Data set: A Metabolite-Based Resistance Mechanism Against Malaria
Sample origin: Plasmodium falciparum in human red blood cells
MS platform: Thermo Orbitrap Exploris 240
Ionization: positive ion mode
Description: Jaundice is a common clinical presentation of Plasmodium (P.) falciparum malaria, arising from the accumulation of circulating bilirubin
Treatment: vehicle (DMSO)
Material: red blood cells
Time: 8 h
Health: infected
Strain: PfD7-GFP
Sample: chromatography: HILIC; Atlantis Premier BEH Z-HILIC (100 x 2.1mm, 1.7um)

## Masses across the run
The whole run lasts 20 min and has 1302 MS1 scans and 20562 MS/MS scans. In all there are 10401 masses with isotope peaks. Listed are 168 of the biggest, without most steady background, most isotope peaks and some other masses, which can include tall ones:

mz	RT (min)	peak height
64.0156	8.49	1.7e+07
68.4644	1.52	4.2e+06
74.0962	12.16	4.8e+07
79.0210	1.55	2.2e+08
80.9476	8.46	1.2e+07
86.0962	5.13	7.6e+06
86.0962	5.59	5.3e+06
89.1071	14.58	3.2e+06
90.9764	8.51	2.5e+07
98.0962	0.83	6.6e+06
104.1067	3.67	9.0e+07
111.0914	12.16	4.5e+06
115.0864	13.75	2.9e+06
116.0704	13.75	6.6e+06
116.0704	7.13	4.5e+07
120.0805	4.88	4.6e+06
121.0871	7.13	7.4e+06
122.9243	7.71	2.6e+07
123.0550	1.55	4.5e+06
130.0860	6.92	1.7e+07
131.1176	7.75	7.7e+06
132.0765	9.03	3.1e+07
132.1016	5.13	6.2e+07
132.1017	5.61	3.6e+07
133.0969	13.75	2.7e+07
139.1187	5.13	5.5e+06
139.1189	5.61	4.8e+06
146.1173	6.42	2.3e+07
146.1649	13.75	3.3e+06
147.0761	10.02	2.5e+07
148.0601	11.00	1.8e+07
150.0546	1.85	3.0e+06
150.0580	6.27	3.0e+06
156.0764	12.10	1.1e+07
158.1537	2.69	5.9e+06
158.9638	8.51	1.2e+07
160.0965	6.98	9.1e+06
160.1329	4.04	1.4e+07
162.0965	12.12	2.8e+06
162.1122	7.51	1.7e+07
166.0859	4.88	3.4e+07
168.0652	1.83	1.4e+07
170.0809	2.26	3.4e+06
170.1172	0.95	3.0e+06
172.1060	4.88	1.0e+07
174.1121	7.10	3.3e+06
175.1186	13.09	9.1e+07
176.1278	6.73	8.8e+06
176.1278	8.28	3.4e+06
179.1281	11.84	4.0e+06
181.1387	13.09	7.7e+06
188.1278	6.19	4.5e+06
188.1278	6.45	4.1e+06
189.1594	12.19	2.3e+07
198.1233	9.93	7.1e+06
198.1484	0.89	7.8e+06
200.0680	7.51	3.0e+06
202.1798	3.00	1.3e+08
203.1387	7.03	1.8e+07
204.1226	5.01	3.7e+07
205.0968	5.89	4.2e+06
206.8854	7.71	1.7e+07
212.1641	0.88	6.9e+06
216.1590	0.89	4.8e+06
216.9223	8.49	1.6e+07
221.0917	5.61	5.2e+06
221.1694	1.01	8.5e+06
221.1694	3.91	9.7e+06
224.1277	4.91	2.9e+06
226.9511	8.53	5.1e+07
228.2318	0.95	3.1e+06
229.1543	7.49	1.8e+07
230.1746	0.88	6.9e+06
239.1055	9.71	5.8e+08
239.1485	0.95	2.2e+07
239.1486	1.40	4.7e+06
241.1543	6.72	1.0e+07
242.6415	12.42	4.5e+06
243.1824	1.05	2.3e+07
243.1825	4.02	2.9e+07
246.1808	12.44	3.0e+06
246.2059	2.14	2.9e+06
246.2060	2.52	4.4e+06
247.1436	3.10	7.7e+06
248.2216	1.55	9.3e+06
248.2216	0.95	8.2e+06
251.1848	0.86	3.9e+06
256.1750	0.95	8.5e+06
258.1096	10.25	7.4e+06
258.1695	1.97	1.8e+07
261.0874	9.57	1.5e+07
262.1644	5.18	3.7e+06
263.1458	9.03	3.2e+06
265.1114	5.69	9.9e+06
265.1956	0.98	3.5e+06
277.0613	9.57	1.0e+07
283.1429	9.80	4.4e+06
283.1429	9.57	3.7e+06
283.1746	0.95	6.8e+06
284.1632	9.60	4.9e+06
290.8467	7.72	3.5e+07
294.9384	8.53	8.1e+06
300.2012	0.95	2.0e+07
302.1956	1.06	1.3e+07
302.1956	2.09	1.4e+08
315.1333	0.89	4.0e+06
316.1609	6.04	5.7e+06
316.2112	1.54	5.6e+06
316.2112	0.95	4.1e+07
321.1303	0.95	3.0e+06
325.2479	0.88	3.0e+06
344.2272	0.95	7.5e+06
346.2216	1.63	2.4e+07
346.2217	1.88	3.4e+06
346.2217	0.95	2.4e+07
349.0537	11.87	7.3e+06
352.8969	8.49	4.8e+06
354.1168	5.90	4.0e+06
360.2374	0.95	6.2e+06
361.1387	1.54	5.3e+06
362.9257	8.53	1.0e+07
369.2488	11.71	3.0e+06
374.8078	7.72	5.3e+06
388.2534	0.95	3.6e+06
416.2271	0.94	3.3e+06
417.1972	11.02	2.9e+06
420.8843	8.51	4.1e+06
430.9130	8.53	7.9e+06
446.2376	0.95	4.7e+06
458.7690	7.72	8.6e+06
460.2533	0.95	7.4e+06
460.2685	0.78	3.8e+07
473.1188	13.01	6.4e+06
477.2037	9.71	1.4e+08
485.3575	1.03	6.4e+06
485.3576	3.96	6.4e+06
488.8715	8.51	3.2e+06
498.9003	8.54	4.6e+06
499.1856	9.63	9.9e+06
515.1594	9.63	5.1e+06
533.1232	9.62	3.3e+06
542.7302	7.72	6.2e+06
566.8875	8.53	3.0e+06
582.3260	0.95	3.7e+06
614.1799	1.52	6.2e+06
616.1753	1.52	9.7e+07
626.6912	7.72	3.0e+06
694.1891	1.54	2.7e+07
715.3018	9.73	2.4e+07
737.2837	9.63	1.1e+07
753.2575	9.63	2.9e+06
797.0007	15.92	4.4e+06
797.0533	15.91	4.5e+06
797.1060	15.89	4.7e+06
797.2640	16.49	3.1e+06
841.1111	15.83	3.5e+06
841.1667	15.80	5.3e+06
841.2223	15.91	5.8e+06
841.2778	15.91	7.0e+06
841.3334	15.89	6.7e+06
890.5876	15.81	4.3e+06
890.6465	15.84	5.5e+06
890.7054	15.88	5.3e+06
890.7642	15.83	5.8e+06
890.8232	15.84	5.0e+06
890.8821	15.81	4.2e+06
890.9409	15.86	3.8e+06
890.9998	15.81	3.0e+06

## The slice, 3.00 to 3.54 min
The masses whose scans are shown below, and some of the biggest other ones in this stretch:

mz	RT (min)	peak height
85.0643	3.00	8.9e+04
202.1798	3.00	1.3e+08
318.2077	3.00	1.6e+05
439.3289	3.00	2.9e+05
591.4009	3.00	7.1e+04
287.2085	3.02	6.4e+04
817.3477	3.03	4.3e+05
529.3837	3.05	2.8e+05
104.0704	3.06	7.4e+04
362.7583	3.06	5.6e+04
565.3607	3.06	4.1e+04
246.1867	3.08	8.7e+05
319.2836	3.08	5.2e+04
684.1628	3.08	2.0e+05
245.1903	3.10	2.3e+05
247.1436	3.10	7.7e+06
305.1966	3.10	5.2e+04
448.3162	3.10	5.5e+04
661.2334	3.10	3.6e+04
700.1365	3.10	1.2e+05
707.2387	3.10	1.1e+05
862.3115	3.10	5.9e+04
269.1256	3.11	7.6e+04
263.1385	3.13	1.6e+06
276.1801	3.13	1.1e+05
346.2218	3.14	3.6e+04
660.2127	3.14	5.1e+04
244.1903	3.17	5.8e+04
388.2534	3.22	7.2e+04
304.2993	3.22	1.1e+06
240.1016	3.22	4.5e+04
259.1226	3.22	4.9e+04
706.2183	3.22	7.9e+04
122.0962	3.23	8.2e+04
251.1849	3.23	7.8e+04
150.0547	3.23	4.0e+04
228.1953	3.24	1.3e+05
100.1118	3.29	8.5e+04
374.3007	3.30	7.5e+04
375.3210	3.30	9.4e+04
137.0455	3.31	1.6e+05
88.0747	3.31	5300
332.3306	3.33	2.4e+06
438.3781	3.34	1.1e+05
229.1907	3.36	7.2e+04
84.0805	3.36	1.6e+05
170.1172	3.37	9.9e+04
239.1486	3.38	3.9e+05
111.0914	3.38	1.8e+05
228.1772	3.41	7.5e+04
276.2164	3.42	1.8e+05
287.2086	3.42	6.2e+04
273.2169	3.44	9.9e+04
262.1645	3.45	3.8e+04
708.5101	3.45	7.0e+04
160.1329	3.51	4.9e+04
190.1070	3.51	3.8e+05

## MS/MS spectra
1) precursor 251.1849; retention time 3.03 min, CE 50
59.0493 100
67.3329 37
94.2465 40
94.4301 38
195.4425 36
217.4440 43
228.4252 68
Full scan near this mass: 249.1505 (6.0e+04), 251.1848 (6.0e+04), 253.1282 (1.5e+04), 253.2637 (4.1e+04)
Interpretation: Ion formula C12H27O5+; adduct and structure open. A better scan would help confirm this. Some main peaks are unassigned, so the spectrum may be mixed.

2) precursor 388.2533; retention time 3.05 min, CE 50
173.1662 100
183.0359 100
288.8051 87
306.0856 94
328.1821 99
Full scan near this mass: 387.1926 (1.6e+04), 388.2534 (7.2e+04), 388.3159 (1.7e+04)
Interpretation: Best ion formula, uncertain: C16H38NO9+. A better scan would help confirm this. Some main peaks are unassigned, so the spectrum may be mixed.

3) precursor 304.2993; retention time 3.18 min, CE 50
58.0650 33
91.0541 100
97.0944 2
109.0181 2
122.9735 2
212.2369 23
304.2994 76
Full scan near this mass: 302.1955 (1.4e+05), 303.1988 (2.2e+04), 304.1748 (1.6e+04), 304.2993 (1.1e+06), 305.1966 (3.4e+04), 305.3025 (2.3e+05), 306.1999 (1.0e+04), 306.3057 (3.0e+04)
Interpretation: Ion formula C21H38N+; adduct and structure open.
Peak assignments: m/z 58.0650 C3H8N+; m/z 91.0541 C7H7+; m/z 212.2369 C14H30N+ (C7H8 lost); m/z 304.2994 C21H38N+ precursor

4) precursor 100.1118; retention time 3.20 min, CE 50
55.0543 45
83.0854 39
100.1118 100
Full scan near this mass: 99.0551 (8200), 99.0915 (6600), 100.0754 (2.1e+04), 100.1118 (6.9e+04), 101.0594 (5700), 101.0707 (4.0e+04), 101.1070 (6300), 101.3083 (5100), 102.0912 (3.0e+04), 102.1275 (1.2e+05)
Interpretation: Ion formula C6H14N+; adduct and structure open.
Peak assignments: m/z 55.0543 C4H7+ (C2H7N lost); m/z 83.0854 C6H11+ (NH3 lost); m/z 100.1118 C6H14N+ precursor

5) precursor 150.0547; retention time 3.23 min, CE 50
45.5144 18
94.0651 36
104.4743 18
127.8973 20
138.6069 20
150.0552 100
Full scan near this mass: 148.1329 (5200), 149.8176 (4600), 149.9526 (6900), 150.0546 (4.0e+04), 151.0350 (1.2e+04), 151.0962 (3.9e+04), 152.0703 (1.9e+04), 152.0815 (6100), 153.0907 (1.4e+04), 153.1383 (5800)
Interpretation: Ion formula C8H8NO2+; adduct and structure open. A better scan would help confirm this.

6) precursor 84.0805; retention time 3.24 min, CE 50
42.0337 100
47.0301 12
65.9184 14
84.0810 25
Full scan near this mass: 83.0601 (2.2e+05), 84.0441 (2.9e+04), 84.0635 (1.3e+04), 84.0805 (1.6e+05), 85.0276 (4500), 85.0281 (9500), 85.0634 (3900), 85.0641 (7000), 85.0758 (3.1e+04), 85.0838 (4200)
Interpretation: Ion formula C5H10N+; adduct and structure open. May be an in-source fragment.
Peak assignments: m/z 42.0337 C2H4N+ (C3H6 lost); m/z 84.0810 C5H10N+ precursor

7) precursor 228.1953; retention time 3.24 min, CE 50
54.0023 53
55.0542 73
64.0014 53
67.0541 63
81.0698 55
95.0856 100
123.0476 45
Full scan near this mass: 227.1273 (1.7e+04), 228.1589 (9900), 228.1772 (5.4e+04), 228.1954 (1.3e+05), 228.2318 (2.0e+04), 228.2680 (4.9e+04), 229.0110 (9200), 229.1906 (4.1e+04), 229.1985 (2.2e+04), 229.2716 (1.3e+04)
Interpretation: Ion formula C13H26NO2+; adduct and structure open.
Peak assignments: m/z 55.0542 C4H7+; m/z 67.0541 C5H7+; m/z 81.0698 C6H9+; m/z 95.0856 C7H11+

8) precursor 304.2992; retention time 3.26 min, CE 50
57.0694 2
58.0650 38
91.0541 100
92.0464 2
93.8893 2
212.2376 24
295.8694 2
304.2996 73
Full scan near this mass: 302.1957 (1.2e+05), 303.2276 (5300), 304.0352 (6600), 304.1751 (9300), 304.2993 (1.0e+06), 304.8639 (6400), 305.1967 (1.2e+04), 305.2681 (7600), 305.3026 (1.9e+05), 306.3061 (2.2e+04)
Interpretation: Ion formula C21H38N+; adduct and structure open.
Peak assignments: m/z 58.0650 C3H8N+; m/z 91.0541 C7H7+; m/z 212.2376 C14H30N+ (C7H8 lost); m/z 304.2996 C21H38N+ precursor

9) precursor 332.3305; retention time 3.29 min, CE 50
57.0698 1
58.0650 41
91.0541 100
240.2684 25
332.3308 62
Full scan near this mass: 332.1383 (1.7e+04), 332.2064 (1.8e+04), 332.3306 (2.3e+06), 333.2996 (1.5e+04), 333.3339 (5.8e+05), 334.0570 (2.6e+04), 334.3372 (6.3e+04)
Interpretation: Benzyl-dimethyl-tetradecylammonium, CCCCCCCCCCCCCC[N+](C)(C)Cc1ccccc1 or a close isomer (C23H42N, [M]+). Likely class: Benzene and substituted derivatives.
Peak assignments: m/z 58.0650 C3H8N+; m/z 91.0541 C7H7+; m/z 240.2684 C16H34N+ (C7H8 lost); m/z 332.3308 C23H42N+ precursor

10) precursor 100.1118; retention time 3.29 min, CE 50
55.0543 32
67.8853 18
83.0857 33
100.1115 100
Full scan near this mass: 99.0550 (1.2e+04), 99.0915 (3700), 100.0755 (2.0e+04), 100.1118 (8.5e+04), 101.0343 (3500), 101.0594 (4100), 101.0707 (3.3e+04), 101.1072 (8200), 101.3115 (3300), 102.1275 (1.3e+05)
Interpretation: Ion formula C6H14N+; adduct and structure open.
Peak assignments: m/z 55.0543 C4H7+ (C2H7N lost); m/z 83.0857 C6H11+ (NH3 lost); m/z 100.1115 C6H14N+ precursor

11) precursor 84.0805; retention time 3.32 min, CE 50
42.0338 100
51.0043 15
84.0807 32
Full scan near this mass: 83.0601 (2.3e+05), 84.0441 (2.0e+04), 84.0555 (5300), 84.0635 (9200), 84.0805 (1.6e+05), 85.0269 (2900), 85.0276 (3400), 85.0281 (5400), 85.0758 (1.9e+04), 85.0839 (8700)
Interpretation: Ion formula C5H10N+; adduct and structure open. May be an in-source fragment.
Peak assignments: m/z 42.0338 C2H4N+ (C3H6 lost); m/z 84.0807 C5H10N+ precursor

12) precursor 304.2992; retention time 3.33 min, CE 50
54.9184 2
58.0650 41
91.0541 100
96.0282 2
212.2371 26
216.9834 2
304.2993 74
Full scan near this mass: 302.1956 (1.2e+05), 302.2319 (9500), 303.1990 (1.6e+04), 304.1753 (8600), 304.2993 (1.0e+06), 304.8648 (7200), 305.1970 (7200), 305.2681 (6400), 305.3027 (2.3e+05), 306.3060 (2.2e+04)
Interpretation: Benzododecinium, CCCCCCCCCCCC[N+](C)(C)Cc1ccccc1 or a close isomer (C21H38N, [M]+).
Peak assignments: m/z 58.0650 C3H8N+; m/z 91.0541 C7H7+; m/z 212.2371 C14H30N+ (C7H8 lost); m/z 304.2993 C21H38N+ precursor

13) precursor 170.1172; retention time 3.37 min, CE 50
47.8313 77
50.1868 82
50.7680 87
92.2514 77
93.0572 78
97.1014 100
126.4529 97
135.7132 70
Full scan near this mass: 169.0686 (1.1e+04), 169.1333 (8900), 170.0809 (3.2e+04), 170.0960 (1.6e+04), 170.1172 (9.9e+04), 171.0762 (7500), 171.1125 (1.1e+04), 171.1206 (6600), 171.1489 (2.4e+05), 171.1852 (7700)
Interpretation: Ion formula C9H16NO2+; adduct and structure open. Some main peaks are unassigned, so the spectrum may be mixed.

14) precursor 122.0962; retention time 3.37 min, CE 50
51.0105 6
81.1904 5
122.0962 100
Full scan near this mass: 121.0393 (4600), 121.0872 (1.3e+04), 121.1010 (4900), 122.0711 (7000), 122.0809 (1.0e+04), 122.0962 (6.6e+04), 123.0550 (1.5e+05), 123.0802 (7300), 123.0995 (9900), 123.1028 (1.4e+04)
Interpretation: Best ion formula, uncertain: C8H12N+. A better scan would help confirm this.
Peak assignments: m/z 51.0105 C3HN+•; m/z 122.0962 C8H12N+ precursor

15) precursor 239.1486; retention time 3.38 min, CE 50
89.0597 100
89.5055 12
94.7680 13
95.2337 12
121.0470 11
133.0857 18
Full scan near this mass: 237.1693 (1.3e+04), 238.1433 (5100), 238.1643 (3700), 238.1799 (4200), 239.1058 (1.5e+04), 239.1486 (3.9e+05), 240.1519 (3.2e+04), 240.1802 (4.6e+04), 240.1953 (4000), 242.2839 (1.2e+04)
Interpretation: Likely formula C10H22O6 ([M+H]+, ion C10H23O6+).
Chance of each structure for C10H22O6 [M+H]+: pentaethylene glycol, OCCOCCOCCOCCOCCO, p=0.50; not listed, p=0.50
Peak assignments: m/z 89.0597 C4H9O2+; m/z 133.0857 C6H13O3+

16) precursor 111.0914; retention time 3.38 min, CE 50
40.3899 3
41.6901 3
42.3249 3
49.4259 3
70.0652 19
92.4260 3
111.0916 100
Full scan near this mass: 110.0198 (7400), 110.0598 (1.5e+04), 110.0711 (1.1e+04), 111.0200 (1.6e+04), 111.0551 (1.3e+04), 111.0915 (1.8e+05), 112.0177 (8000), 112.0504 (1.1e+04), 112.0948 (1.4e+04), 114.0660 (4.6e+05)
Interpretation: Ion formula C6H11N2+; adduct and structure open. A better scan would help confirm this.
Peak assignments: m/z 70.0652 C4H8N+ (C2H3N lost); m/z 111.0916 C6H11N2+ precursor

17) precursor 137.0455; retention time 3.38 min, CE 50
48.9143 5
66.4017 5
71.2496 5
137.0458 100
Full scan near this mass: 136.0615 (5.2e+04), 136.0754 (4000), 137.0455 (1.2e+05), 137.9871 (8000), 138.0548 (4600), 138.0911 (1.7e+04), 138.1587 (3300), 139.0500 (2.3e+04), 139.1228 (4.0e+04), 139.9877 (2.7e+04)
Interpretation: Ion formula C5H5N4O+; adduct and structure open. A better scan would help confirm this.

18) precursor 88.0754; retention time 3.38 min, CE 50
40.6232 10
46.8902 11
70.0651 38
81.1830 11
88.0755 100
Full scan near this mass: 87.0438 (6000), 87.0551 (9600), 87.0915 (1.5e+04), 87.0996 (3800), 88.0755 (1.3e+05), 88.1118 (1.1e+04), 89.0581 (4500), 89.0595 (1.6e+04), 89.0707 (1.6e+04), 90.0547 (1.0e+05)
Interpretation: Ion formula C4H10NO+; adduct and structure open. A better scan would help confirm this.
Chance of each structure for C4H9NO [M+H]+: 2-(1-Aziridinyl)ethanol, OCCN1CC1, p=0.09; (1-methylaziridin-2-yl)methanol, CN1CC1CO, p=0.05; 1-(methylamino)prop-2-en-1-ol, C=CC(O)NC, p=0.04; 2-aminobut-3-en-2-ol, C=CC(C)(N)O, p=0.03; not listed, p=0.79
Peak assignments: m/z 70.0651 C4H8N+ (H2O lost); m/z 88.0755 C4H10NO+ precursor

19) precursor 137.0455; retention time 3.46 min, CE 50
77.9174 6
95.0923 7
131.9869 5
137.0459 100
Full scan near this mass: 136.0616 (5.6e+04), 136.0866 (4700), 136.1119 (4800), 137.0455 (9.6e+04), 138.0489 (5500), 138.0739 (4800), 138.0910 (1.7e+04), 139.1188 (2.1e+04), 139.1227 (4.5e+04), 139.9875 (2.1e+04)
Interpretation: Best ion formula, uncertain: C5H5N4O+.

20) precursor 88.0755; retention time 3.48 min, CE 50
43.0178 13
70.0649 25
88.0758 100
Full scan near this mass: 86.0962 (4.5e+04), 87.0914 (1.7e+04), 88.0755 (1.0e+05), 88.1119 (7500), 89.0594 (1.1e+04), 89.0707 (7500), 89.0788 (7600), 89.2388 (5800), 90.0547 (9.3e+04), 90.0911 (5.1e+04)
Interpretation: Likely formula C4H9NO ([M+H]+, ion C4H10NO+).
Chance of each structure for C4H9NO [M+H]+: Dimethylacetamide, CC(=O)N(C)C, p=0.12; 3-aminobutan-2-one, CC(=O)C(C)N, p=0.07; pyrrolidin-3-ol, OC1CCNC1, p=0.04; 2-(1-Aziridinyl)ethanol, OCCN1CC1, p=0.03; not listed, p=0.74
Peak assignments: m/z 43.0178 C2H3O+ (C2H7N lost); m/z 70.0649 C4H8N+ (H2O lost); m/z 88.0758 C4H10NO+ precursor

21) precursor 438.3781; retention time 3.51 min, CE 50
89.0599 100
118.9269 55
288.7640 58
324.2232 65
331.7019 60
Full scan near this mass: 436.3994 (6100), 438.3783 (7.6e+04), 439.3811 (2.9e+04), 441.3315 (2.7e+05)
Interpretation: Best ion formula, uncertain: C23H52NO6+. A better scan would help confirm this. Some main peaks are unassigned, so the spectrum may be mixed.

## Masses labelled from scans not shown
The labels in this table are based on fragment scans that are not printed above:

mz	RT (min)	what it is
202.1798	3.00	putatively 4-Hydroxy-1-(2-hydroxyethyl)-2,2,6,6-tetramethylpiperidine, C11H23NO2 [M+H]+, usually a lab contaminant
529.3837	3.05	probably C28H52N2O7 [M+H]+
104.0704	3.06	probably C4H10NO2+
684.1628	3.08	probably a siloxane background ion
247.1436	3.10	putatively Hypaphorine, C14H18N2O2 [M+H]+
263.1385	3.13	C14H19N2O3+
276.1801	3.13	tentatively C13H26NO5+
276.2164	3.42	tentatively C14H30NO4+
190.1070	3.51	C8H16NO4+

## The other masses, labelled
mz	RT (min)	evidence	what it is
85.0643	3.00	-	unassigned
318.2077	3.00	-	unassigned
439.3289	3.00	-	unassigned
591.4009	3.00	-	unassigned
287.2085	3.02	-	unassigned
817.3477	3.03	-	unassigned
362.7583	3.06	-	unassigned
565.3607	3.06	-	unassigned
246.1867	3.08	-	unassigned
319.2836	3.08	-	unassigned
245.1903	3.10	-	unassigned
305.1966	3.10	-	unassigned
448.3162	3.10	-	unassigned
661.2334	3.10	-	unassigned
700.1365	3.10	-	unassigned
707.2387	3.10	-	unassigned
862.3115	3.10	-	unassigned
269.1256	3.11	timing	probably [M+Na]+ of the molecule that gives 247.1436 (putatively Hypaphorine)
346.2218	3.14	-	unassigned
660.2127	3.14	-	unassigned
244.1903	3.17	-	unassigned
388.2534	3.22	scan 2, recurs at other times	tentatively C16H38NO9+ (the spectrum may be mixed) (perhaps background, or a peak's tail)
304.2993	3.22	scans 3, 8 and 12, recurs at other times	Benzododecinium or an isomer, C21H38N [M]+, usually a lab contaminant (perhaps background, or a peak's tail)
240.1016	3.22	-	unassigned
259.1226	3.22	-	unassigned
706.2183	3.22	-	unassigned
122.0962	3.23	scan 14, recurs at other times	tentatively C8H12N+ (perhaps background, or a peak's tail)
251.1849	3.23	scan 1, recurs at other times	probably C12H27O5+ (the spectrum may be mixed) (perhaps background, or a peak's tail)
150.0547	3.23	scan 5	probably C8H8NO2+
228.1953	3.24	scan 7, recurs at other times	C13H26NO2+ (perhaps background, or a peak's tail)
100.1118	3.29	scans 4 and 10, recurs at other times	C6H14N+ (perhaps background, or a peak's tail)
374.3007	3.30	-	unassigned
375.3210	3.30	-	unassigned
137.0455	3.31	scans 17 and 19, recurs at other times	probably C5H5N4O+ (perhaps background, or a peak's tail)
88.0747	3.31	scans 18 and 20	probably C4H9NO [M+H]+
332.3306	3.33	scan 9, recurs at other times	Benzyl-dimethyl-tetradecylammonium or an isomer, C23H42N [M]+, usually a lab contaminant (perhaps background, or a peak's tail)
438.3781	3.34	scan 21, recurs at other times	tentatively C23H52NO6+ (the spectrum may be mixed) (perhaps background, or a peak's tail)
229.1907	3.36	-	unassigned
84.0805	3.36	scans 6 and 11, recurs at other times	C5H10N+ (perhaps background, or a peak's tail)
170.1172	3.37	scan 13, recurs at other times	probably C9H16NO2+ (the spectrum may be mixed) (perhaps background, or a peak's tail)
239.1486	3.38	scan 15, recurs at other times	probably C10H22O6 [M+H]+ (perhaps background, or a peak's tail)
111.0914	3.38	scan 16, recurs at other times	probably C6H11N2+ (perhaps background, or a peak's tail)
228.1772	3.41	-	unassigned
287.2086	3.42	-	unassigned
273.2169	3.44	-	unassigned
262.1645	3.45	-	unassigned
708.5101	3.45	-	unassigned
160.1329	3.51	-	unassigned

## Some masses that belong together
- At 3.10 min, 2 masses probably come from one molecule, putatively Hypaphorine (C14H18N2O2): 247.1436 [M+H]+ and 269.1256 [M+Na]+.